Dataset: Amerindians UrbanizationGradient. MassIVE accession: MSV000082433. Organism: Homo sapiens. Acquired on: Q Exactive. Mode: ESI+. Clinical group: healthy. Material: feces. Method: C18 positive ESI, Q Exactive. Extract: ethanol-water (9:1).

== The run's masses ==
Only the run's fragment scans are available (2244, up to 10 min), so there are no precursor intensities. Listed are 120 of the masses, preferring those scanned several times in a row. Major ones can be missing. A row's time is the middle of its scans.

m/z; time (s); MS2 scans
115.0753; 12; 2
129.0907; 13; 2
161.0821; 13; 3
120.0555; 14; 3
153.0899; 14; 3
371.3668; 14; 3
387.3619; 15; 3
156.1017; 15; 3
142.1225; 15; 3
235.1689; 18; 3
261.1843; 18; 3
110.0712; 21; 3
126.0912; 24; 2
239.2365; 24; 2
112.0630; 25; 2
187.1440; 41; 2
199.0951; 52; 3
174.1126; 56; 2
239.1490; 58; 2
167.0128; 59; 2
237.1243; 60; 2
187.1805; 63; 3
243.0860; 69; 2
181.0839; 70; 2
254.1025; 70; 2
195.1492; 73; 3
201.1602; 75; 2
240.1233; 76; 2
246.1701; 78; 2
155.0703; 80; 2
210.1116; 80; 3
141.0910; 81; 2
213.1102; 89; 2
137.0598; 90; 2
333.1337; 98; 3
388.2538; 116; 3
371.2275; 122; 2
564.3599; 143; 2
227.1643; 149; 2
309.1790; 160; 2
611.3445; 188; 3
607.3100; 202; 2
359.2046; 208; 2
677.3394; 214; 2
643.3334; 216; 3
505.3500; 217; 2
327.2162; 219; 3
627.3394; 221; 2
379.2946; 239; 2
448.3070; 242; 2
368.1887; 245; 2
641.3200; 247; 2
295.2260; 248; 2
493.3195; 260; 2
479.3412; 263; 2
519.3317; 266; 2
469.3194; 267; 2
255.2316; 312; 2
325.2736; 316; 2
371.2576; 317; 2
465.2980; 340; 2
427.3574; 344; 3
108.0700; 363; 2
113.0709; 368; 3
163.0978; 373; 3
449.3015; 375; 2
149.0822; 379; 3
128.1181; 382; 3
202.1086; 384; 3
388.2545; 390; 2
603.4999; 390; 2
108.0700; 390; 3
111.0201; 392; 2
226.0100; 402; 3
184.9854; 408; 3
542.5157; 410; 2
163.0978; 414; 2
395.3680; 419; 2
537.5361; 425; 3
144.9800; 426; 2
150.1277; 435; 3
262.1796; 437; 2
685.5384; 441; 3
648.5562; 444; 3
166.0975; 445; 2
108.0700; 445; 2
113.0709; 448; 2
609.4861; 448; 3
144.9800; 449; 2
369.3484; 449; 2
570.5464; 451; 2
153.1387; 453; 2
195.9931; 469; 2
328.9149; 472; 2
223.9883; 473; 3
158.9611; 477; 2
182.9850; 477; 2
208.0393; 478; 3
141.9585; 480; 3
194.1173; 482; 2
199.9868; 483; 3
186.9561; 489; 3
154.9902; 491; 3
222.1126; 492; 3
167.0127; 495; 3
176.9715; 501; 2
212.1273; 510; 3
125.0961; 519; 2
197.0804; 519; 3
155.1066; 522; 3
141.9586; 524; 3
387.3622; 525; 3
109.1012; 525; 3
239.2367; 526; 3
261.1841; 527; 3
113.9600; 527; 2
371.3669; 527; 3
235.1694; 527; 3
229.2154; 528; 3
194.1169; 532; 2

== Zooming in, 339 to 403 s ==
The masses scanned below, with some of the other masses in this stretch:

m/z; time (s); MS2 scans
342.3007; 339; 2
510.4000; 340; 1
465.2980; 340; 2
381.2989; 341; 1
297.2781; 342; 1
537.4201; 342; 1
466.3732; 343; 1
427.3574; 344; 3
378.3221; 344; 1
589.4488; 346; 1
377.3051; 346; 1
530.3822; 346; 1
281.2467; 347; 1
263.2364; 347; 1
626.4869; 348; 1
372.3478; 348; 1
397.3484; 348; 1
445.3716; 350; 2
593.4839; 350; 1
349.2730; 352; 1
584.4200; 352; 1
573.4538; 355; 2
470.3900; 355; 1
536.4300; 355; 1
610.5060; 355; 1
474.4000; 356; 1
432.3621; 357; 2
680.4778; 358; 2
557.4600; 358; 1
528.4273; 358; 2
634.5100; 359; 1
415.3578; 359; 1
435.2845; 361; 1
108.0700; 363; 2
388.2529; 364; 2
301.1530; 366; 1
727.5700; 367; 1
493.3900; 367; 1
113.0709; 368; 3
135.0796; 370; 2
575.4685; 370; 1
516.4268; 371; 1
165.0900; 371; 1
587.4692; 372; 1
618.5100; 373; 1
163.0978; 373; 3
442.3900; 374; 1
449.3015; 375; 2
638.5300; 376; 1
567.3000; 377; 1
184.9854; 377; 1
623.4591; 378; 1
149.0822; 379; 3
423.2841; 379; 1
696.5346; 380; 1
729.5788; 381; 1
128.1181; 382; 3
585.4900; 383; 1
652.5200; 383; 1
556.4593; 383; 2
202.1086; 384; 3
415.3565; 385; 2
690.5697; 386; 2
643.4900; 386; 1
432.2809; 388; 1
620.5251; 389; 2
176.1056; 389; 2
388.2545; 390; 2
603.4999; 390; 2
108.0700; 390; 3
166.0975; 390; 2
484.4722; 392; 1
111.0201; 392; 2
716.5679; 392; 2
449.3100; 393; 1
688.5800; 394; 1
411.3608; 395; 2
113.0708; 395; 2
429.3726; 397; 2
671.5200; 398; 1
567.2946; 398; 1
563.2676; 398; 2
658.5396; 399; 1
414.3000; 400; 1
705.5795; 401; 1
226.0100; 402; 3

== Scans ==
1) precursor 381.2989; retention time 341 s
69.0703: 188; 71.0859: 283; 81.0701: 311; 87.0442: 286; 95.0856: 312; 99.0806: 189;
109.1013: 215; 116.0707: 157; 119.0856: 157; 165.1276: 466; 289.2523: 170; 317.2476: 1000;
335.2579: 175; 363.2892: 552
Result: Composition C23H41O4+; not identified further.
Fragment ions:
69.0703 C5H9+
71.0859 C5H11+
81.0701 C6H9+
87.0442 C4H7O2+
95.0856 C7H11+
99.0806 C6H11O+
109.1013 C8H13+
119.0856 C9H11+
165.1276 C11H17O+
289.2523 C20H33O+
317.2476 C21H33O2+
335.2579 C21H35O3+
363.2892 C23H39O3+

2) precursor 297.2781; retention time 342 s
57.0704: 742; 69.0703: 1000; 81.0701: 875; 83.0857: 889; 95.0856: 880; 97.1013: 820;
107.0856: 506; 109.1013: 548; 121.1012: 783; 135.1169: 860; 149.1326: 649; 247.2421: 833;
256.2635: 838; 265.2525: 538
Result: Composition C19H37O2+; not identified further. Likely class: Fatty Acyls.
Fragment ions:
57.0704 C4H9+
69.0703 C5H9+
81.0701 C6H9+
83.0857 C6H11+
95.0856 C7H11+
97.1013 C7H13+
107.0856 C8H11+
109.1013 C8H13+
135.1169 C10H15+
149.1326 C11H17+
247.2421 C18H31+
265.2525 C18H33O+

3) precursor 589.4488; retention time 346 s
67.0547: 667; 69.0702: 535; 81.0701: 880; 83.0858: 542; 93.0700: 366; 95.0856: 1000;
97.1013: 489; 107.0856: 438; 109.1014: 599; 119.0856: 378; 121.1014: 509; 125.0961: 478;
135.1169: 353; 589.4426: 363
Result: Composition C36H61O6+; not identified further.
Fragment ions:
67.0547 C5H7+
69.0702 C5H9+
81.0701 C6H9+
83.0858 C6H11+
93.0700 C7H9+
95.0856 C7H11+
97.1013 C7H13+
107.0856 C8H11+
109.1014 C8H13+
119.0856 C9H11+
125.0961 C8H13O+
135.1169 C10H15+
589.4426 C36H61O6+ precursor

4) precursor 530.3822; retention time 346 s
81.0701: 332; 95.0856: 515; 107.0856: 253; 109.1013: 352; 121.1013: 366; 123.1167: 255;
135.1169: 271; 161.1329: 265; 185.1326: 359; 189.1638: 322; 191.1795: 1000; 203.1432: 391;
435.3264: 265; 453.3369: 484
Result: Likely formula C32H48O5 ([M+NH4]+, ion C32H52NO5+).
Fragment ions:
81.0701 C6H9+
95.0856 C7H11+
107.0856 C8H11+
109.1013 C8H13+
123.1167 C9H15+
135.1169 C10H15+
161.1329 C12H17+
185.1326 C14H17+
189.1638 C14H21+
191.1795 C14H23+
203.1432 C14H19O+
435.3264 C30H43O2+
453.3369 C30H45O3+

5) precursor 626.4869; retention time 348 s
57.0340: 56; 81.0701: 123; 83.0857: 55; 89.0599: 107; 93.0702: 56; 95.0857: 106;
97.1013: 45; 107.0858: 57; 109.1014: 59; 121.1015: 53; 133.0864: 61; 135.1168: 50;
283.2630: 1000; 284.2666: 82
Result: Likely formula C32H64O10 ([M+NH4]+, ion C32H68NO10+). Likely class: Fatty Acyls.
Structure candidates for C32H64O10 [M+NH4]+, most likely first:
CCCCCCCCCCCCCCCC(=O)OCCOCCOCCOCCOCCOCCOCCOCCO: 0.52
not listed: 0.48
Fragment ions:
57.0340 C3H5O+
81.0701 C6H9+
83.0857 C6H11+
89.0599 C4H9O2+
93.0702 C7H9+
95.0857 C7H11+
97.1013 C7H13+
107.0858 C8H11+
109.1014 C8H13+
133.0864 C6H13O3+
135.1168 C10H15+
283.2630 C18H35O2+

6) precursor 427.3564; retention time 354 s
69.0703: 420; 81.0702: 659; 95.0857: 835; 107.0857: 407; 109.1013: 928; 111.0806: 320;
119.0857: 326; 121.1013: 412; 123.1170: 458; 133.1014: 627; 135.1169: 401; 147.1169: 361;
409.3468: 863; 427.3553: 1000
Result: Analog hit: Dipterocarpol | CC(C)=CCCC(C)(O)C1CCC2(C)C1CCC1C3(C)CCC(=O)C(C)(C)C3CCC12C | [M+H]+ | delta -16.0313 | -CH4. Formula C29H46O2, [M+H]+. The formula is firmer than the structure.
Fragment ions:
69.0703 C5H9+
81.0702 C6H9+
95.0857 C7H11+
107.0857 C8H11+
109.1013 C8H13+
111.0806 C7H11O+
119.0857 C9H11+
123.1170 C9H15+
133.1014 C10H13+
135.1169 C10H15+
147.1169 C11H15+
409.3468 C29H45O+
427.3553 C29H47O2+ precursor

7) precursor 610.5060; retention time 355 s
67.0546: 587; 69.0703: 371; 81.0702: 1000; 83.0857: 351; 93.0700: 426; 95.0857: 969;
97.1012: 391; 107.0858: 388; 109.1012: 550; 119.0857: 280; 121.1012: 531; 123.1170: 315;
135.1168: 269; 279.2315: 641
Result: Composition C36H68NO6+; not identified further.
Fragment ions:
67.0546 C5H7+
69.0703 C5H9+
81.0702 C6H9+
83.0857 C6H11+
93.0700 C7H9+
95.0857 C7H11+
97.1012 C7H13+
107.0858 C8H11+
109.1012 C8H13+
119.0857 C9H11+
123.1170 C9H15+
135.1168 C10H15+
279.2315 C18H31O2+

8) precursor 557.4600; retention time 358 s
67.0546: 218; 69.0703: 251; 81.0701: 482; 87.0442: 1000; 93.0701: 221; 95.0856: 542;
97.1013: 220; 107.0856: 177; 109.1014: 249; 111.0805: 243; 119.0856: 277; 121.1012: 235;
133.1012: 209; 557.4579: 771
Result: Composition C36H61O4+; not identified further. Likely class: Fatty Acyls.
Fragment ions:
67.0546 C5H7+
69.0703 C5H9+
81.0701 C6H9+
87.0442 C4H7O2+
93.0701 C7H9+
95.0856 C7H11+
97.1013 C7H13+
107.0856 C8H11+
109.1014 C8H13+
111.0805 C7H11O+
119.0856 C9H11+
133.1012 C10H13+
557.4579 C36H61O4+ precursor

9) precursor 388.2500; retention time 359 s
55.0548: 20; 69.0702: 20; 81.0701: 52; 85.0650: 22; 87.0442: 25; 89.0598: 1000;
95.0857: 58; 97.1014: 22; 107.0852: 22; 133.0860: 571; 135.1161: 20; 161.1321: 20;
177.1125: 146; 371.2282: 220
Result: Fragments with one fitting formula: 95.0857 C7H11+, 89.0598 C4H9O2+, 81.0701 C6H9+. Often a marker: 89.0598 (polyethylene glycol unit); isomers are possible. Tentative formulas, best first: C20H38NO4S+, score 0.32. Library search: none.

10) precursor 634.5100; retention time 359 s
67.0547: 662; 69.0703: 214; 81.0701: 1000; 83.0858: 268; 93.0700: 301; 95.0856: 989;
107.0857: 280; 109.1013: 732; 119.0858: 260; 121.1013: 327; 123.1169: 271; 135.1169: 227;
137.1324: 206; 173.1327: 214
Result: Fragments with one fitting formula: 173.1327 C13H17+, 137.1324 C10H17+, 135.1169 C10H15+, 123.1169 C9H15+, 119.0858 C9H11+, 109.1013 C8H13+, 107.0857 C8H11+, 95.0856 C7H11+, 93.0700 C7H9+, 83.0858 C6H11+, 81.0701 C6H9+, 69.0703 C5H9+, 67.0547 C5H7+. Tentative formulas, best first: C35H72NO6S+, score 0.11. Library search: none.

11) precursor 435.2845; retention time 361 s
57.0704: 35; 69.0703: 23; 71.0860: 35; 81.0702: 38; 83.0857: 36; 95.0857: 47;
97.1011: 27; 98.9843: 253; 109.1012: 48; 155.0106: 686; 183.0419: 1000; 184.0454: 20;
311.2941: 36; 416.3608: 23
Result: Tentative formulas, best first: C22H44O6P+, score 0.10. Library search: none.

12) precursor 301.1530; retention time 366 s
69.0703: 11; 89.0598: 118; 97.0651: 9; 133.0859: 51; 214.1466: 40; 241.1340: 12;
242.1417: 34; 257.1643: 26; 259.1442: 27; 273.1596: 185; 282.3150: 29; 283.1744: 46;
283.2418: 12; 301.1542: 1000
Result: Best ion formula, uncertain: C17H21N2O3+. The call may need more than this one scan.
Fragment ions:
69.0703 C5H9+
97.0651 C6H9O+
214.1466 C14H18N2+•
241.1340 C15H17N2O+
242.1417 C15H18N2O+•
257.1643 C16H21N2O+
259.1442 C15H19N2O2+
273.1596 C16H21N2O2+
301.1542 C17H21N2O3+ precursor

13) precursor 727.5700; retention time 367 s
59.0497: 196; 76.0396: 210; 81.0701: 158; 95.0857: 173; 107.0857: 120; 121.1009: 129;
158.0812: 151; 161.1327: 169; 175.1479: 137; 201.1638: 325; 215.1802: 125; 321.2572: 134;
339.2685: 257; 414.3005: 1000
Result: Fragments with one fitting formula: 161.1327 C12H17+, 107.0857 C8H11+, 95.0857 C7H11+, 81.0701 C6H9+, 76.0396 C2H6NO2+, 59.0497 C3H7O+. No formula scored well. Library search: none.

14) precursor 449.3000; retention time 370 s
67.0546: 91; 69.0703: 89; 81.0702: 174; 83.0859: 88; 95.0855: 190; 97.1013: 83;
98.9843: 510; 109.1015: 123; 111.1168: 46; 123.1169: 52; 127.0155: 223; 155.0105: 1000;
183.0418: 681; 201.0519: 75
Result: A weak lead: LPA O-20:2, C23H45O6P, [M+H]+.
Fragment ions:
67.0546 C5H7+
69.0703 C5H9+
81.0702 C6H9+
83.0859 C6H11+
95.0855 C7H11+
97.1013 C7H13+
98.9843 H4O4P+
109.1015 C8H13+
111.1168 C8H15+
123.1169 C9H15+
127.0155 C2H8O4P+
155.0105 C3H8O5P+
183.0418 C5H12O5P+
201.0519 C5H14O6P+

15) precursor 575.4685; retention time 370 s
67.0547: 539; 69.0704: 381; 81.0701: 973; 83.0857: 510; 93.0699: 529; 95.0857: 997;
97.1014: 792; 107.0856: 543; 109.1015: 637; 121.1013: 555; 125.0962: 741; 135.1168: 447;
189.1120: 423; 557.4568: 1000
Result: Best ion formula, uncertain: C36H63O5+.
Fragment ions:
67.0547 C5H7+
69.0704 C5H9+
81.0701 C6H9+
83.0857 C6H11+
93.0699 C7H9+
95.0857 C7H11+
97.1014 C7H13+
107.0856 C8H11+
109.1015 C8H13+
125.0962 C8H13O+
135.1168 C10H15+
189.1120 C9H17O4+
557.4568 C36H61O4+

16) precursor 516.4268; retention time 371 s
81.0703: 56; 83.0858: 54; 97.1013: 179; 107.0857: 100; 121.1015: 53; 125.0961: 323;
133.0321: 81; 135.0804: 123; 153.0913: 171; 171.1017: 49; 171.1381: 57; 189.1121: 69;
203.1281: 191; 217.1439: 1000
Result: Tentative formulas, best first: C29H58NO6+, score 0.74. Top candidate: [M+NH4]+ of C29H54O6. Assuming C29H58NO6+: fragment formulas: 217.1439 C11H21O4+, 203.1281 C10H19O4+, 189.1121 C9H17O4+, 171.1381 C10H19O2+, 171.1017 C9H15O3+, 153.0913 C9H13O2+, 135.0804 C9H11O+, 125.0961 C8H13O+, 107.0857 C8H11+, 97.1013 C7H13+, 83.0858 C6H11+, 81.0703 C6H9+. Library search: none.

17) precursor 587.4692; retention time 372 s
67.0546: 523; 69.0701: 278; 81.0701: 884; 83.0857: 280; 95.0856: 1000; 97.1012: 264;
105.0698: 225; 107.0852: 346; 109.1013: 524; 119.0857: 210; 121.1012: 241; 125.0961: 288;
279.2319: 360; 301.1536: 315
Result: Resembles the [M+H]+ spectrum of DG 36:6 (m/z 613.4827); the precursor differs by -C2H2. So [M+H]+ of C37H62O5. The scaffold is a hypothesis.
Fragment ions:
67.0546 C5H7+
69.0701 C5H9+
81.0701 C6H9+
83.0857 C6H11+
95.0856 C7H11+
97.1012 C7H13+
105.0698 C8H9+
107.0852 C8H11+
109.1013 C8H13+
119.0857 C9H11+

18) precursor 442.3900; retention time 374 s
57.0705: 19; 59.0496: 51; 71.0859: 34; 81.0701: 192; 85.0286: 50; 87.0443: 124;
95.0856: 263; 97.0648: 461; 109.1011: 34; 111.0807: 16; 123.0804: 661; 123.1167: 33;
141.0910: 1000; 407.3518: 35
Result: Likely formula C26H48O4 ([M+NH4]+, ion C26H52NO4+).
Fragment ions:
59.0496 C3H7O+
81.0701 C6H9+
85.0286 C4H5O2+
87.0443 C4H7O2+
95.0856 C7H11+
97.0648 C6H9O+
123.0804 C8H11O+
141.0910 C8H13O2+

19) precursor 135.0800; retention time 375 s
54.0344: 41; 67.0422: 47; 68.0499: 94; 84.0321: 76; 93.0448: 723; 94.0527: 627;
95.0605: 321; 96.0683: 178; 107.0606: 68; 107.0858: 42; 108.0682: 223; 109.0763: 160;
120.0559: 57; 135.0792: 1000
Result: Neutral losses: HCN to 108.0682. Fragments with one fitting formula: 107.0858 C8H11+, 95.0605 C5H7N2+, 93.0448 C5H5N2+, 68.0499 C4H6N+. No formula scored well. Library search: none.

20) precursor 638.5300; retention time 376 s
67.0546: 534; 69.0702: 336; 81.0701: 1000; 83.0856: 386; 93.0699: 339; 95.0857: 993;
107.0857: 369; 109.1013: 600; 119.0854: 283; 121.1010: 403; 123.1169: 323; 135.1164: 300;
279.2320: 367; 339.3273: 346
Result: Likely formula C38H68O6 ([M+NH4]+, ion C38H72NO6+).
Fragment ions:
67.0546 C5H7+
69.0702 C5H9+
81.0701 C6H9+
83.0856 C6H11+
93.0699 C7H9+
95.0857 C7H11+
107.0857 C8H11+
109.1013 C8H13+
119.0854 C9H11+
123.1169 C9H15+
135.1164 C10H15+
279.2320 C18H31O2+
339.3273 C22H43O2+

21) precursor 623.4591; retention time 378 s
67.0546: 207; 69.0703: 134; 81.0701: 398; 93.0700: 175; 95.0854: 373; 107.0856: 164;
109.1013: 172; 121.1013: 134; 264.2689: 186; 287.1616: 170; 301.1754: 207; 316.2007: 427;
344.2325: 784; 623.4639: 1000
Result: Fragments with one fitting formula: 109.1013 C8H13+, 107.0856 C8H11+, 95.0854 C7H11+, 93.0700 C7H9+, 81.0701 C6H9+, 69.0703 C5H9+, 67.0546 C5H7+. No formula scored well. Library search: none.

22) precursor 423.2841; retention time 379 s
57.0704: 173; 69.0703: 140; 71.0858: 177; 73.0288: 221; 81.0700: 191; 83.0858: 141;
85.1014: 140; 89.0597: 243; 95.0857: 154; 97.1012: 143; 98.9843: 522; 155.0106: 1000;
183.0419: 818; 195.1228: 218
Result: Likely the lipid LPA O-18:1 (C21H43O6P, [M+H]+).
Fragment ions:
57.0704 C4H9+
69.0703 C5H9+
71.0858 C5H11+
73.0288 C3H5O2+
81.0700 C6H9+
83.0858 C6H11+
85.1014 C6H13+
95.0857 C7H11+
97.1012 C7H13+
98.9843 H4O4P+
155.0106 C3H8O5P+
183.0419 C5H12O5P+

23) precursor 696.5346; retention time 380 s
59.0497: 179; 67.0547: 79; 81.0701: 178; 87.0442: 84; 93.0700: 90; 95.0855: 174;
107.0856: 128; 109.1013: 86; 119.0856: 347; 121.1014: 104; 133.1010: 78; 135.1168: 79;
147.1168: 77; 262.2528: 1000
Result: Composition C40H74NO8+; not identified further. Likely class: Sphingolipids.
Fragment ions:
59.0497 C3H7O+
67.0547 C5H7+
81.0701 C6H9+
87.0442 C4H7O2+
93.0700 C7H9+
95.0855 C7H11+
107.0856 C8H11+
109.1013 C8H13+
119.0856 C9H11+
133.1010 C10H13+
135.1168 C10H15+
147.1168 C11H15+
262.2528 C18H32N+

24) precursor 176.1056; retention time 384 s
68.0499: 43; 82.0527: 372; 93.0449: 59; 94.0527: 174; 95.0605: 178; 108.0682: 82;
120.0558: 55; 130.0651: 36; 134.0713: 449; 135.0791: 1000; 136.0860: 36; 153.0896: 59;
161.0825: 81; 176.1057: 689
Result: No formula scored well. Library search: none.

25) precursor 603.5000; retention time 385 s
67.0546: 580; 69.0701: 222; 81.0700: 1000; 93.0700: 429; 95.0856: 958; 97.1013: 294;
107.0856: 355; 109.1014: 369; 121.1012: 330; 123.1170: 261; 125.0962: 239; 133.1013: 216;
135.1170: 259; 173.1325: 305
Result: Best ion formula, uncertain: C38H67O5+.
Fragment ions:
67.0546 C5H7+
69.0701 C5H9+
81.0700 C6H9+
93.0700 C7H9+
95.0856 C7H11+
97.1013 C7H13+
107.0856 C8H11+
109.1014 C8H13+
123.1170 C9H15+
125.0962 C8H13O+
133.1013 C10H13+
135.1170 C10H15+
173.1325 C13H17+

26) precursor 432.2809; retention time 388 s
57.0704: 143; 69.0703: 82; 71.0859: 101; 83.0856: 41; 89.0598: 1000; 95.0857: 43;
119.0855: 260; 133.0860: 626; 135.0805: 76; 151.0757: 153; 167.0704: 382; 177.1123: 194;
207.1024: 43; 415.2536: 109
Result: Likely Nonaethylene glycol, OCCOCCOCCOCCOCCOCCOCCOCCOCCO or a close isomer (C18H38O10, [M+NH4]+). Likely class: Organooxygen compounds.
Structure candidates for C18H38O10 [M+NH4]+, most likely first:
Nonaethylene glycol, OCCOCCOCCOCCOCCOCCOCCOCCOCCO: 0.43
not listed: 0.57
Fragment ions:
57.0704 C4H9+
69.0703 C5H9+
71.0859 C5H11+
83.0856 C6H11+
89.0598 C4H9O2+
95.0857 C7H11+
119.0855 C9H11+
133.0860 C6H13O3+
135.0805 C9H11O+
151.0757 C9H11O2+
167.0704 C9H11O3+
177.1123 C8H17O4+
207.1024 C12H15O3+
415.2536 C18H39O10+

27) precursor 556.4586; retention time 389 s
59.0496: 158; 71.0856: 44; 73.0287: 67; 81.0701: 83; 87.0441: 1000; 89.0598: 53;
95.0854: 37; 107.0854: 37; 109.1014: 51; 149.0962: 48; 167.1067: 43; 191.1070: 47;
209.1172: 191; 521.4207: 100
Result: Likely formula C32H58O6 ([M+NH4]+, ion C32H62NO6+).
Fragment ions:
59.0496 C3H7O+
71.0856 C5H11+
73.0287 C3H5O2+
81.0701 C6H9+
87.0441 C4H7O2+
109.1014 C8H13+
149.0962 C10H13O+
167.1067 C10H15O2+
191.1070 C12H15O2+
209.1172 C12H17O3+
521.4207 C32H57O5+

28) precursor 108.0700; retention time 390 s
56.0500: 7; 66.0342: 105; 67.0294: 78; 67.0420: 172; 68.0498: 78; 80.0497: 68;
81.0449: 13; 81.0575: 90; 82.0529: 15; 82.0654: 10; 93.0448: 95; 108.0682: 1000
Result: Fragments with one fitting formula: 93.0448 C5H5N2+, 81.0449 C4H5N2+, 80.0497 C5H6N+, 68.0498 C4H6N+, 67.0294 C3H3N2+, 66.0342 C4H4N+. No formula scored well. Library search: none.

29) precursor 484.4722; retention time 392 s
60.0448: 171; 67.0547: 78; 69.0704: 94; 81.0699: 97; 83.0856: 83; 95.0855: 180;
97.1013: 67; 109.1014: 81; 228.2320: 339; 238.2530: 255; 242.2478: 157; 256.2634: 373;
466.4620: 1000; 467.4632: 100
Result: Likely formula C30H61NO3 ([M+H]+, ion C30H62NO3+). Likely class: Sphingolipids.
Fragment ions:
60.0448 C2H6NO+
67.0547 C5H7+
69.0704 C5H9+
81.0699 C6H9+
83.0856 C6H11+
95.0855 C7H11+
97.1013 C7H13+
109.1014 C8H13+
228.2320 C14H30NO+
238.2530 C16H32N+
242.2478 C15H32NO+
256.2634 C16H34NO+
466.4620 C30H60NO2+

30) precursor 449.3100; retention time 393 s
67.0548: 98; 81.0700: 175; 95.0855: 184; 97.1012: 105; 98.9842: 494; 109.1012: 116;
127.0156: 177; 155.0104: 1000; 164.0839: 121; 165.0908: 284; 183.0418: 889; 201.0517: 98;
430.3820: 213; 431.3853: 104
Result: Fragments with one fitting formula: 109.1012 C8H13+, 97.1012 C7H13+, 95.0855 C7H11+, 81.0700 C6H9+, 67.0548 C5H7+. No formula scored well. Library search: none.

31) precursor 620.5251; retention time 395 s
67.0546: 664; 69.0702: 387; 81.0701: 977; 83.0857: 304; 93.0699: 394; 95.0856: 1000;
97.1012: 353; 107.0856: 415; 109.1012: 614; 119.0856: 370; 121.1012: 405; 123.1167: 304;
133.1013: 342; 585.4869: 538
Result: Best ion formula, uncertain: C38H70NO5+.
Fragment ions:
67.0546 C5H7+
69.0702 C5H9+
81.0701 C6H9+
83.0857 C6H11+
93.0699 C7H9+
95.0856 C7H11+
97.1012 C7H13+
107.0856 C8H11+
109.1012 C8H13+
119.0856 C9H11+
123.1167 C9H15+
133.1013 C10H13+
585.4869 C38H65O4+

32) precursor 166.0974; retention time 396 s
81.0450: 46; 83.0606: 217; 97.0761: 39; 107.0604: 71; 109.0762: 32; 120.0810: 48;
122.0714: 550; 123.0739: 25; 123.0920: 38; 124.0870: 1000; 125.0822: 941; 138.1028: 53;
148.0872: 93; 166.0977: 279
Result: Likely formula C8H11N3O ([M+H]+, ion C8H12N3O+).
Structure candidates for C8H11N3O [M+H]+, most likely first:
N-[(2-methylpyrimidin-4-yl)methyl]acetamide, CC(=O)NCc1ccnc(C)n1: 0.05
CC(=O)Cc1cnc(C)nc1N (in silico): 0.05
Cc1ncc(CCC=O)c(N)n1 (in silico): 0.03
not listed: 0.87
Fragment ions:
81.0450 C4H5N2+
83.0606 C4H7N2+
107.0604 C6H7N2+
122.0714 C6H8N3+
124.0870 C6H10N3+
138.1028 C7H12N3+
148.0872 C8H10N3+
166.0977 C8H12N3O+ precursor

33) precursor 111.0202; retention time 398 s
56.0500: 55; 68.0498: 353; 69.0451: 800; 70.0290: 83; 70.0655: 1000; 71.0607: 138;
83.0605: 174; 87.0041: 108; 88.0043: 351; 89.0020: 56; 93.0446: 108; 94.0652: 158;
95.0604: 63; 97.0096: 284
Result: No formula scored well. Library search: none.

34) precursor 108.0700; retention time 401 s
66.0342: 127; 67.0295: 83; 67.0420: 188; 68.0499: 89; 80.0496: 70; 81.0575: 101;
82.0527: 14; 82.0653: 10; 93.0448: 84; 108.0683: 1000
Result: Fragments with one fitting formula: 93.0448 C5H5N2+, 80.0496 C5H6N+, 68.0499 C4H6N+, 67.0295 C3H3N2+, 66.0342 C4H4N+. No formula scored well. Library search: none.

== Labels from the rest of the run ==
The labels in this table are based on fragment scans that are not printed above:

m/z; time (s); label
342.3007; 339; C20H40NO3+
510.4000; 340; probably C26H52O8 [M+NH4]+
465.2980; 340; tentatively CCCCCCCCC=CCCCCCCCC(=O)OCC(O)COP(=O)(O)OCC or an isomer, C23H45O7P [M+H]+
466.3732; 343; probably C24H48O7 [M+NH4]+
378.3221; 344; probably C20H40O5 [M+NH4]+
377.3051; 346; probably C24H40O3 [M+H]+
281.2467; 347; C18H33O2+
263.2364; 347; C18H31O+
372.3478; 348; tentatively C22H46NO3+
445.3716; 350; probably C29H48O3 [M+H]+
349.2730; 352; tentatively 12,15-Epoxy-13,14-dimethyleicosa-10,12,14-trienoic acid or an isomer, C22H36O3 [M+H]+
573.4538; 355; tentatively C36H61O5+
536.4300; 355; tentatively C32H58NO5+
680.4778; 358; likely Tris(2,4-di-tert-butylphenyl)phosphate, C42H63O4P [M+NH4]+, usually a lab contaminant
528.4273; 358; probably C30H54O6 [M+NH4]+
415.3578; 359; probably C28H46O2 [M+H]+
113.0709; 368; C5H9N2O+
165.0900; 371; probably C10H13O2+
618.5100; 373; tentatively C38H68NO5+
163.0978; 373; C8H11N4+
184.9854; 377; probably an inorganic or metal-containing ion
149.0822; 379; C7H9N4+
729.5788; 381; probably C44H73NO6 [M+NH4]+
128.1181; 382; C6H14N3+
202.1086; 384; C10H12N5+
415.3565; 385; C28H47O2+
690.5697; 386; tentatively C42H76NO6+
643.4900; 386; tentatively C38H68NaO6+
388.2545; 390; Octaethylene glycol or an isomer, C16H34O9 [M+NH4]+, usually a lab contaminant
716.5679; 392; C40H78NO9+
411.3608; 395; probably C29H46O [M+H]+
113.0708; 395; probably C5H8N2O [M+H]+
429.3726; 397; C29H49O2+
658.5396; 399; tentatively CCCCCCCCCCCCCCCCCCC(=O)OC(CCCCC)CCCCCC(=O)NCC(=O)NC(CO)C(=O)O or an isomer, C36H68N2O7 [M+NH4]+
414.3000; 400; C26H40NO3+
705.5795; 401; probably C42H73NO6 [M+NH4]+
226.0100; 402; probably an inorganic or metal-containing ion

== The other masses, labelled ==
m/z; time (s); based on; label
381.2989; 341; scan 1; C23H41O4+
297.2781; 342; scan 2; C19H37O2+
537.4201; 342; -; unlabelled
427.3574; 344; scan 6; probably C29H46O2 [M+H]+
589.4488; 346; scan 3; C36H61O6+
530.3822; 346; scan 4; probably C32H48O5 [M+NH4]+
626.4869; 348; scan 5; probably C32H64O10 [M+NH4]+
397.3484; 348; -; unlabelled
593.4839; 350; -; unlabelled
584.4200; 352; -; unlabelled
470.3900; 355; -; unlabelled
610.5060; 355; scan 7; C36H68NO6+
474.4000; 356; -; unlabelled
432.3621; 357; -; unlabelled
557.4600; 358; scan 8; C36H61O4+
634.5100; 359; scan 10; unlabelled
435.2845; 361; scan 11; unlabelled
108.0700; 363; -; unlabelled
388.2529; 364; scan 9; unlabelled
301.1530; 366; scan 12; tentatively C17H21N2O3+
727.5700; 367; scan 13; unlabelled
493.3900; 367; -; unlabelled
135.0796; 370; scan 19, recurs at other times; unlabelled (perhaps background, or a peak's tail)
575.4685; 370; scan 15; tentatively C36H63O5+
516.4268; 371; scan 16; unlabelled
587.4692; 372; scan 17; probably C37H62O5 [M+H]+
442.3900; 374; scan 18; probably C26H48O4 [M+NH4]+
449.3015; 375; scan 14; tentatively LPA O-20:2, C23H45O6P [M+H]+
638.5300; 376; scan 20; probably C38H68O6 [M+NH4]+
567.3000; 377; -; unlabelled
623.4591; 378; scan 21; unlabelled
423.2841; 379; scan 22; likely LPA O-18:1, C21H43O6P [M+H]+
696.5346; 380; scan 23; C40H74NO8+
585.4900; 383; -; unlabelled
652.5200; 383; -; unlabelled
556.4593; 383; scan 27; probably C32H58O6 [M+NH4]+
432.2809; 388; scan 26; likely Nonaethylene glycol or an isomer, C18H38O10 [M+NH4]+, usually a lab contaminant
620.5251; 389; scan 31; tentatively C38H70NO5+
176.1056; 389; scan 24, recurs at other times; unlabelled (perhaps background, or a peak's tail)
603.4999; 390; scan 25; tentatively C38H67O5+
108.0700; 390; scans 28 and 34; unlabelled
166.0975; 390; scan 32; probably C8H11N3O [M+H]+
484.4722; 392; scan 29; probably C30H61NO3 [M+H]+
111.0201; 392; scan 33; unlabelled
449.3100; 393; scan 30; unlabelled
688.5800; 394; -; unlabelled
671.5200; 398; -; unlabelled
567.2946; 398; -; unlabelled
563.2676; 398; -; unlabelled